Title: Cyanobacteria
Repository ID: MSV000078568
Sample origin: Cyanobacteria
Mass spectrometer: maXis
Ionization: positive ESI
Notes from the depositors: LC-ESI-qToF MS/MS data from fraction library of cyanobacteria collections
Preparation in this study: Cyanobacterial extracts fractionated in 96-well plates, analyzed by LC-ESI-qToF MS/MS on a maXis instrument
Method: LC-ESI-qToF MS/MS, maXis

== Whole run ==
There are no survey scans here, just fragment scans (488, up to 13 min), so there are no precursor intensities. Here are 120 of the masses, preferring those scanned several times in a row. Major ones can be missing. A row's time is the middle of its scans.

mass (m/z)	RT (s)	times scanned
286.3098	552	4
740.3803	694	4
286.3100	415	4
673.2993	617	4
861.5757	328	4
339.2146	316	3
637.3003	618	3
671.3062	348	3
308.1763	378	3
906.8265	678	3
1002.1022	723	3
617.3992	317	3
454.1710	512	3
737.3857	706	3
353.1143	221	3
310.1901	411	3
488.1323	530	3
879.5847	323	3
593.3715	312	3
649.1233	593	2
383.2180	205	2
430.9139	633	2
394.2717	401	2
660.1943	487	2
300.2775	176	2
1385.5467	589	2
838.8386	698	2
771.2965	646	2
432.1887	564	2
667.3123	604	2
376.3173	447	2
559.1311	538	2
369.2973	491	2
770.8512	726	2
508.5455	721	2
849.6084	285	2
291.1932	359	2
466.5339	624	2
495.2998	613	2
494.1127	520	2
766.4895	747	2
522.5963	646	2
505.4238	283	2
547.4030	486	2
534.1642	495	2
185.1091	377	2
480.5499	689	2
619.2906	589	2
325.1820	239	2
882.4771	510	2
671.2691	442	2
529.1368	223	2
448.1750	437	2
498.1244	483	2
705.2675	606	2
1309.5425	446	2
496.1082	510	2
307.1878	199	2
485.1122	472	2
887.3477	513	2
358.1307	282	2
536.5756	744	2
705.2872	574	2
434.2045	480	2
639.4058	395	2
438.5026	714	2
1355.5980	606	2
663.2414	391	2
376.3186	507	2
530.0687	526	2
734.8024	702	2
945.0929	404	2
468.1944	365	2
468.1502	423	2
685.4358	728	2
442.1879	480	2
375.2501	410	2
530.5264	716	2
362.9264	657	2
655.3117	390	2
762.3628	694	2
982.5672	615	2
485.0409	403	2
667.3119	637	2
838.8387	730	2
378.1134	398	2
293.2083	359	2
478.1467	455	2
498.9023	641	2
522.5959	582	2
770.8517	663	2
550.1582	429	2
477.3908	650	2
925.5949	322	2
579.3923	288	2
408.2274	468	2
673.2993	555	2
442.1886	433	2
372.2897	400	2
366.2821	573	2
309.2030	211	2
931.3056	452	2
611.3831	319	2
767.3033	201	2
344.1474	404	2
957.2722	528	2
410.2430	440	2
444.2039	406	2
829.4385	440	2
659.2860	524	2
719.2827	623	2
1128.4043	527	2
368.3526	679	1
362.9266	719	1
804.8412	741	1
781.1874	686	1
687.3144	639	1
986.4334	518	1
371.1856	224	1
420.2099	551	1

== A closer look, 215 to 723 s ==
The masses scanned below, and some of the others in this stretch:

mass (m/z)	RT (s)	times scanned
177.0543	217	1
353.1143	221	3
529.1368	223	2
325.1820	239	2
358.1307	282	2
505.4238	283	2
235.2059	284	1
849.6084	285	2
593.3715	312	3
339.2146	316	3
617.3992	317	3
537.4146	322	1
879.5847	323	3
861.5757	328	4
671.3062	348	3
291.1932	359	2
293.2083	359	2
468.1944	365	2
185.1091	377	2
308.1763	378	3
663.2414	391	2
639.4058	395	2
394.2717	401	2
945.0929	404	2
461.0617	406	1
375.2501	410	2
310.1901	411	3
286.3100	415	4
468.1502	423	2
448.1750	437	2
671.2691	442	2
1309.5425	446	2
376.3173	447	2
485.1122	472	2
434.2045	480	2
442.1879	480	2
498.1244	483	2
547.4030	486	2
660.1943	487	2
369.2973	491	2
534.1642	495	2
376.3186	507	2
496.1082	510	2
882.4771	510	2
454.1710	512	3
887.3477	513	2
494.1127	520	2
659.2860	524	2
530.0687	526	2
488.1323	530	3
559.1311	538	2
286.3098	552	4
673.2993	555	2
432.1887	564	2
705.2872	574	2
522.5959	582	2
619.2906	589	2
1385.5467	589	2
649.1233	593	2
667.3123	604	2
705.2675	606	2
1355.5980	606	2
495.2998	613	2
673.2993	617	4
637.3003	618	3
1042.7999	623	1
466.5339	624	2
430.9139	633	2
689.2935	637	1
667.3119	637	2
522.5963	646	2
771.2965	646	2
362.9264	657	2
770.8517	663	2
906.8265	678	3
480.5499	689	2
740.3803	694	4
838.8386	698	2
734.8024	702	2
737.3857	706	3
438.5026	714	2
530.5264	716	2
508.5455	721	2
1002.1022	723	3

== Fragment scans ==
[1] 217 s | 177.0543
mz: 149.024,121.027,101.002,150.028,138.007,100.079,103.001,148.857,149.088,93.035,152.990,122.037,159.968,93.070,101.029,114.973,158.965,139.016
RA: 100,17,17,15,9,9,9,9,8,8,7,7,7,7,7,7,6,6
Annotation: Likely formula C10H8O3 ([M+H]+, ion C10H9O3+). Estimated probability 0.72.

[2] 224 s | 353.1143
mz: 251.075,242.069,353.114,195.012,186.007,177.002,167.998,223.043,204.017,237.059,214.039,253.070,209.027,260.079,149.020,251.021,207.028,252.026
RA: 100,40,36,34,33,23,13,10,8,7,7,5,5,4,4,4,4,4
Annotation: Probably not a sample metabolite as such: calcium adduct ion, CaC16H22N2O3Na+. Estimated probability 0.59.

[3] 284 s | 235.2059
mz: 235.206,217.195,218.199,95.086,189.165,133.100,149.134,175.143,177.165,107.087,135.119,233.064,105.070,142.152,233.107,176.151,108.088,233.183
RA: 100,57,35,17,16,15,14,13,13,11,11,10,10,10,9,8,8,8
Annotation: Mass differences fit H2O to 217.195. Composition C16H27O+; not identified further.

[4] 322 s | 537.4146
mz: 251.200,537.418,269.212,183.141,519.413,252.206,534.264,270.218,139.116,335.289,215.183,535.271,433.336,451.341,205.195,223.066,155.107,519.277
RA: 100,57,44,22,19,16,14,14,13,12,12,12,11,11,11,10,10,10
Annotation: Best ion formula, uncertain: C32H57O6+. Estimated probability 0.58.

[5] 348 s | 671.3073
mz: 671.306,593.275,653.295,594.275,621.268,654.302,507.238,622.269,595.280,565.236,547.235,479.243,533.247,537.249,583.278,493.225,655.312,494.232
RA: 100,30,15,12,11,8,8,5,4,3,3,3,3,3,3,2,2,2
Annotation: Mass differences fit H2O to 653.295. Best ion formula, uncertain: C37H43N4O8+. Estimated probability 0.53.

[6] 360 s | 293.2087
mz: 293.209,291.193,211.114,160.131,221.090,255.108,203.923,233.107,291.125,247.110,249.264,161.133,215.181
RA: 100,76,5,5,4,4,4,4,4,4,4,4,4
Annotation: Best ion formula, uncertain: C18H29O3+. A better scan would help confirm this.

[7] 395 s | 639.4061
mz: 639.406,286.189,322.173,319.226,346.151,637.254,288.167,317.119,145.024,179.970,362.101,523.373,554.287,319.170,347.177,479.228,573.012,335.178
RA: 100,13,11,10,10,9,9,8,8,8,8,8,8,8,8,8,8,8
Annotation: Best ion formula, uncertain: C33H60NaO10+. Another ion of the same compound would help confirm this. Estimated probability 0.51.

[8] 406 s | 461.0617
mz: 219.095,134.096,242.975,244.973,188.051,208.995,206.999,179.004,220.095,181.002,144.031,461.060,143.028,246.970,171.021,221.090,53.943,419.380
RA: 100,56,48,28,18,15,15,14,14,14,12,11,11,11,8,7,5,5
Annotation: Tentatively Barbamide, COC(=CC(=O)N(C)C(Cc1ccccc1)c1nccs1)CC(C)C(Cl)(Cl)Cl or a related isomer (C20H23Cl3N2O2S, [M+H]+). Estimated probability 0.52.
Chance of each structure for C20H23Cl3N2O2S [M+H]+:
- Barbamide, COC(=CC(=O)N(C)C(Cc1ccccc1)c1nccs1)CC(C)C(Cl)(Cl)Cl 43%
- not listed 57%

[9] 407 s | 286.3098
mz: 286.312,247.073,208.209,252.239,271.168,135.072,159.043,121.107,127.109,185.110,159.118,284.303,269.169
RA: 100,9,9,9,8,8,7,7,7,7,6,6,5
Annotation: Best ion formula, uncertain: C18H40NO+. A better scan would help confirm this.

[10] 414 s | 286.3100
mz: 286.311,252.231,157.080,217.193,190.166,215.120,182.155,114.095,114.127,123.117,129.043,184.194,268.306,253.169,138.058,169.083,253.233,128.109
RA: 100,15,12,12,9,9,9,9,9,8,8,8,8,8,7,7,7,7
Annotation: Best ion formula, uncertain: C18H40NO+. A better scan would help confirm this.

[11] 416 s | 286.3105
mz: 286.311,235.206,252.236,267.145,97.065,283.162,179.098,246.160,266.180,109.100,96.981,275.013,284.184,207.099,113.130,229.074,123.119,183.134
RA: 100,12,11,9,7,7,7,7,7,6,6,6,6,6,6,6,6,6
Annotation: Best ion formula, uncertain: C18H40NO+. A better scan would help confirm this.

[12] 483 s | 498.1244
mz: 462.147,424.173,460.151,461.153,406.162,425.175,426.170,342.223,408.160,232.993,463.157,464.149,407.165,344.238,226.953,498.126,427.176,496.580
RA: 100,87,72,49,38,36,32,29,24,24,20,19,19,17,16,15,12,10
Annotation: Probably not a sample metabolite as such: iron adduct ion, FeC18H34O10S+. Estimated probability 0.52.

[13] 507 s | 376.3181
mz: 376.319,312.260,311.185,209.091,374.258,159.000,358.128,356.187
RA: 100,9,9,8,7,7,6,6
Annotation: Best ion formula, uncertain: C24H42NO2+. A better scan would help confirm this.

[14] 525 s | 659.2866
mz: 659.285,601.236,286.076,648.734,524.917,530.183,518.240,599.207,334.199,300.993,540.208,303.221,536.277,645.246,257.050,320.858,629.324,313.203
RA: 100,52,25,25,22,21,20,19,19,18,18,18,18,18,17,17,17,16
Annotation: Best ion formula, uncertain: C33H50NaO8P2+. Another ion of the same compound would help confirm this.

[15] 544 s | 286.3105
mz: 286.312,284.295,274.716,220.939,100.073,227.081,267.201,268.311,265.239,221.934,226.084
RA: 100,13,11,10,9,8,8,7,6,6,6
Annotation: Best ion formula, uncertain: C18H40NO+.

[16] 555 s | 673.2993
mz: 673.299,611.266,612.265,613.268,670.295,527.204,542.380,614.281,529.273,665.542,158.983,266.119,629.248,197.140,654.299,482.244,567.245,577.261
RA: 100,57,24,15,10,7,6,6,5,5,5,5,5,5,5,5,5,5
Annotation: Best ion formula, uncertain: C37H46NaO10+.

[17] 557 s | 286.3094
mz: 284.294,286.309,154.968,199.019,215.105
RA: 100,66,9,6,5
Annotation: Best ion formula, uncertain: C18H40NO+.

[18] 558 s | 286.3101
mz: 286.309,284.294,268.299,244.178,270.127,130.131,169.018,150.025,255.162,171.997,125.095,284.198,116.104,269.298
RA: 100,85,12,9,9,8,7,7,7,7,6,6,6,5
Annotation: Mass differences fit H2O to 268.299. Best ion formula, uncertain: C18H40NO+.

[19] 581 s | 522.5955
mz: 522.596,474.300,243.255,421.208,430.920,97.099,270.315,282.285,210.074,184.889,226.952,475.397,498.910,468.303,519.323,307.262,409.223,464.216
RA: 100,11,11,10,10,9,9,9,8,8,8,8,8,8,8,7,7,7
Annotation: Best ion formula, uncertain: C36H76N+. A better scan would help confirm this.

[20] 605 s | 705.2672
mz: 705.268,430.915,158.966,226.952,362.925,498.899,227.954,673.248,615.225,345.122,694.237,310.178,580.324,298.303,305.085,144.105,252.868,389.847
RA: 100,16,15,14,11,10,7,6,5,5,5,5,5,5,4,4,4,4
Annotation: Best ion formula, uncertain: C38H42KN4O7+. Another ion of the same compound would help confirm this.

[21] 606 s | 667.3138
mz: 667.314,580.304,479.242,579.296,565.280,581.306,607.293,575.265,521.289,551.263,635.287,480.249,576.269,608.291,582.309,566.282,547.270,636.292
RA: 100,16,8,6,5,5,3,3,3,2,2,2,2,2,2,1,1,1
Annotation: Mass differences fit CH4O to 635.287, C2H4O2 to 607.293. Likely formula C38H42N4O7 ([M+H]+, ion C38H43N4O7+). A better scan would help confirm this. Estimated probability 0.83.
Chance of each structure for C38H42N4O7 [M+H]+:
- C=Cc1c(C)c2cc3nc(c4c5nc(cc6[nH]c(cc1[nH]2)c(C)c6CC)C(C)=C5C(=O)OC4(O)C(=O)OCC)C(CCC(=O)OCC)C3C 36%
- COC(=O)CCC1=C(C)C2=NC1=CC1=NC(=Cc3[nH]c(c(=C(C)O)c3C)=CC3=NC(=C2)C(CCC(=O)OC)=C3C)C(C)=C1CCC(=O)OC 5%
- CCOC(=O)CC(O)=c1c(C)c2[nH]c1=CC1=NC(=CC3=NC(=CC4=NC(=C2)C(C)=C4CCC(=O)OC)C(CCC(=O)OC)=C3C)C(C)=C1C 3%
- not listed 56%

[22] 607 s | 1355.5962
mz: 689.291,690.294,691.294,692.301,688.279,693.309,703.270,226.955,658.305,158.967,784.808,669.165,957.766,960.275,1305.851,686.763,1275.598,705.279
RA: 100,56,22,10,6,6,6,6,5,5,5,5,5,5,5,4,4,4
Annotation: Appears at about the same time as scan 21, and together they fit one molecule, C38H42N4O7, as [M+H]+ there and [2M+Na]+ here. The ion is then C76H84N8NaO14+.

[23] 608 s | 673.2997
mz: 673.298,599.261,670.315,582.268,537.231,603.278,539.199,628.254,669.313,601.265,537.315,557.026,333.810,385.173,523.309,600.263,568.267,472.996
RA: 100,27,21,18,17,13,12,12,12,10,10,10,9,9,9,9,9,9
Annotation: Likely formula C38H42N4O6 ([M+Na]+, ion C38H42N4NaO6+). A better scan would help confirm this. Estimated probability 0.81.

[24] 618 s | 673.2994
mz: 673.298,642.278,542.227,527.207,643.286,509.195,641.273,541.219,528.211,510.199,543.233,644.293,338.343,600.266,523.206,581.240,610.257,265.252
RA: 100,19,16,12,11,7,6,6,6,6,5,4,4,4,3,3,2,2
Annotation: Mass differences fit CH2O to 643.286, CH4O to 641.273. Likely formula C38H42N4O6 ([M+Na]+, ion C38H42N4NaO6+). A better scan would help confirm this. Estimated probability 0.77.

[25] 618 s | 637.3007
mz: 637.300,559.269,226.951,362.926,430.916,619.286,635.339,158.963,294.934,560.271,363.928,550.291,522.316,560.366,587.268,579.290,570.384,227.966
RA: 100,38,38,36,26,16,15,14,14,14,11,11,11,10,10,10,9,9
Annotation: Mass differences fit H2O to 619.286. Best ion formula, uncertain: C34H46NaO10+. A better scan would help confirm this.

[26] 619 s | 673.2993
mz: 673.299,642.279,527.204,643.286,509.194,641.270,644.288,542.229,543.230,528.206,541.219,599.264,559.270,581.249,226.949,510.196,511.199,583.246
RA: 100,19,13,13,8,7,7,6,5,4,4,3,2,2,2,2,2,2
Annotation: Mass differences fit CH2O to 643.286, CH4O to 641.270. Likely formula C38H42N4O6 ([M+Na]+, ion C38H42N4NaO6+). A better scan would help confirm this. Estimated probability 0.76.

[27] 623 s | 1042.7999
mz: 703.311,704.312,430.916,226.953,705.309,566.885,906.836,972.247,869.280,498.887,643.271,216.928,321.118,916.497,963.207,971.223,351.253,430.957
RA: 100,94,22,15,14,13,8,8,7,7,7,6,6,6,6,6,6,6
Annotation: Best ion formula, uncertain: C64H109NNaO8+. Another ion of the same compound would help confirm this. Much of the strong signal is not assigned to this ion.

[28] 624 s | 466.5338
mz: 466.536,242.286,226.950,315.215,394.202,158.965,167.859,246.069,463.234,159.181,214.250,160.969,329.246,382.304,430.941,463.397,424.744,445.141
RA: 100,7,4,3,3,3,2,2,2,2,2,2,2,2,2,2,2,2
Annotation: Best ion formula, uncertain: C32H68N+. A better scan would help confirm this.

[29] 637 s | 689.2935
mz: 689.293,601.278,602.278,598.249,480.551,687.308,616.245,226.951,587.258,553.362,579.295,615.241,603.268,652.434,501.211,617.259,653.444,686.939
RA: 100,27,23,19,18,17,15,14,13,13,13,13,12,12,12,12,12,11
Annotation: Likely formula C38H42N4O7 ([M+Na]+, ion C38H42N4NaO7+). Another ion of the same compound would help confirm this. Estimated probability 0.80.

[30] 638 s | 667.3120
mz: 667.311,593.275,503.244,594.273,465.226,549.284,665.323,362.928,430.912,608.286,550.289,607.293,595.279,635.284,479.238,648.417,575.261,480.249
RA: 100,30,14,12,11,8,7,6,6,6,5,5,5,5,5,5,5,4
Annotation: Elutes with scan 29, and together they fit one molecule, C38H42N4O7, as [M+Na]+ there and [M+H]+ here. From this scan alone: Mass differences fit CH4O to 635.284, C2H4O2 to 607.293. Best ion formula, uncertain: C36H44N4NaO7+. Estimated probability 0.51.

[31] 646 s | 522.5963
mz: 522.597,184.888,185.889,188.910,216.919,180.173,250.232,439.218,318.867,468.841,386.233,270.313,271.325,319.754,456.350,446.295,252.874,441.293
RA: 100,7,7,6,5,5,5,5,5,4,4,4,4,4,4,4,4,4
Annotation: Best ion formula, uncertain: C36H76N+. A better scan would help confirm this.

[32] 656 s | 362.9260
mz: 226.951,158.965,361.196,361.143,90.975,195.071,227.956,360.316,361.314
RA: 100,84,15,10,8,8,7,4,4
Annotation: Reads as salt cluster ion. Estimated probability 0.80.

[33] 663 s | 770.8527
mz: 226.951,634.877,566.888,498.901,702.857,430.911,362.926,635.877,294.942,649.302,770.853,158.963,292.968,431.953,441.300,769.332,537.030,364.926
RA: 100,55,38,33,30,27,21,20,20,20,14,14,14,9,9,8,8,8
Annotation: Reads as salt cluster ion. A better scan would help confirm this. Estimated probability 0.88.

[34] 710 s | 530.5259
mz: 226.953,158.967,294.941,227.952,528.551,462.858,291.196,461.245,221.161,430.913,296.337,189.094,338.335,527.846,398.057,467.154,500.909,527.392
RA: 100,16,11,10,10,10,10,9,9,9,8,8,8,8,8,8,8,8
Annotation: Best ion formula, uncertain: C34H69NNaO+. Another ion of the same compound would help confirm this. Much of the strong signal is not assigned to this ion.

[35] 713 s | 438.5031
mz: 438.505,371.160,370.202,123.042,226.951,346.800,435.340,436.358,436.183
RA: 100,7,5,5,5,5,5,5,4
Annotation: Best ion formula, uncertain: C30H64N+. A better scan would help confirm this.

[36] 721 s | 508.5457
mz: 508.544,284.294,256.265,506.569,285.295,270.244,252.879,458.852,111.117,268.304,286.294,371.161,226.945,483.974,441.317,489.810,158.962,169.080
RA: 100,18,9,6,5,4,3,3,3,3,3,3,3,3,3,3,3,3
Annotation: Best ion formula, uncertain: C34H70NO+. A better scan would help confirm this.

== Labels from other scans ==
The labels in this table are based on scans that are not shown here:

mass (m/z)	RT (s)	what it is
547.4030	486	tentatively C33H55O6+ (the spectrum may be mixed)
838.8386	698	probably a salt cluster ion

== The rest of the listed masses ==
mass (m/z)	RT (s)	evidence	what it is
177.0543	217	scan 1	probably C10H8O3 [M+H]+
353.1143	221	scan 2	probably a calcium adduct ion
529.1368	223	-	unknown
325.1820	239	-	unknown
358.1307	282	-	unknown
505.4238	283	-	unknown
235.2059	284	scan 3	probably C16H27O+
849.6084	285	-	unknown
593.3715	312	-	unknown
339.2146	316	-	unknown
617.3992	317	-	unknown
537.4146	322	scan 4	tentatively C32H57O6+
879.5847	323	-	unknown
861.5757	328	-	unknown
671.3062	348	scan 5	tentatively C37H43N4O8+
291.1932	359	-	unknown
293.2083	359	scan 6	tentatively C18H29O3+
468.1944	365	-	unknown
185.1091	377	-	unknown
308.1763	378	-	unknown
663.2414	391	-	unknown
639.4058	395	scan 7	tentatively C33H60NaO10+, in a PEG-type series, so probably a contaminant
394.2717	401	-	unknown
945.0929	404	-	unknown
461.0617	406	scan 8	tentatively Barbamide or an isomer, C20H23Cl3N2O2S [M+H]+
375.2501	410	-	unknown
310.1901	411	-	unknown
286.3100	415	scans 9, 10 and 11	tentatively C18H40NO+
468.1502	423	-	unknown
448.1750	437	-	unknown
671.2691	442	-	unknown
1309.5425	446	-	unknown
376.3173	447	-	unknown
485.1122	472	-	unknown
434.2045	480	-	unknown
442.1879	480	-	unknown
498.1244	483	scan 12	probably an iron adduct ion
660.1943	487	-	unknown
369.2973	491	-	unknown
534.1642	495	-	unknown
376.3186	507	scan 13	tentatively C24H42NO2+
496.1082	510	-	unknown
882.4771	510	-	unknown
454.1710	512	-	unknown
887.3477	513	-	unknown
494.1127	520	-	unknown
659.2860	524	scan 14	tentatively C33H50NaO8P2+
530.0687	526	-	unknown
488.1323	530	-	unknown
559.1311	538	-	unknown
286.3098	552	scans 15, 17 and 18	tentatively C18H40NO+
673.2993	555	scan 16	tentatively C37H46NaO10+
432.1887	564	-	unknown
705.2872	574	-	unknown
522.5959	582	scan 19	tentatively C36H76N+
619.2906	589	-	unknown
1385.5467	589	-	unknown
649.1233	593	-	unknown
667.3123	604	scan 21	probably C38H42N4O7 [M+H]+
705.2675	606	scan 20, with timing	probably [M+K]+ of the molecule that gives 667.3123 (C38H42N4O7)
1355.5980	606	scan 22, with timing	probably [2M+Na]+ of the molecule that gives 667.3123 (C38H42N4O7)
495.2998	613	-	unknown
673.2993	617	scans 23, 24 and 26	probably C38H42N4O6 [M+Na]+
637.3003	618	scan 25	tentatively C34H46NaO10+
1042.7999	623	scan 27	tentatively C64H109NNaO8+ (the spectrum may be mixed)
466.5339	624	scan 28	tentatively C32H68N+
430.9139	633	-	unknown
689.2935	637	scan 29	probably C38H42N4O7 [M+Na]+
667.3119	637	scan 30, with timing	tentatively C36H44N4NaO7+, though it may just be [M+H]+ of the molecule that gives 689.2935 (C38H42N4O7)
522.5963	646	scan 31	tentatively C36H76N+
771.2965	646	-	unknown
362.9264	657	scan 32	probably a salt cluster ion
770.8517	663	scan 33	probably a salt cluster ion
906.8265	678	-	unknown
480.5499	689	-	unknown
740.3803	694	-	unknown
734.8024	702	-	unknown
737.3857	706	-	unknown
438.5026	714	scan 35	tentatively C30H64N+
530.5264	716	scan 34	tentatively C34H69NNaO+ (the spectrum may be mixed)
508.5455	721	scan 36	tentatively C34H70NO+
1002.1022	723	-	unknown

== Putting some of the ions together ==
- At 604 s, 3 masses probably come from one molecule, C38H42N4O7: 667.3123 [M+H]+, 705.2675 [M+K]+ and 1355.5980 [2M+Na]+.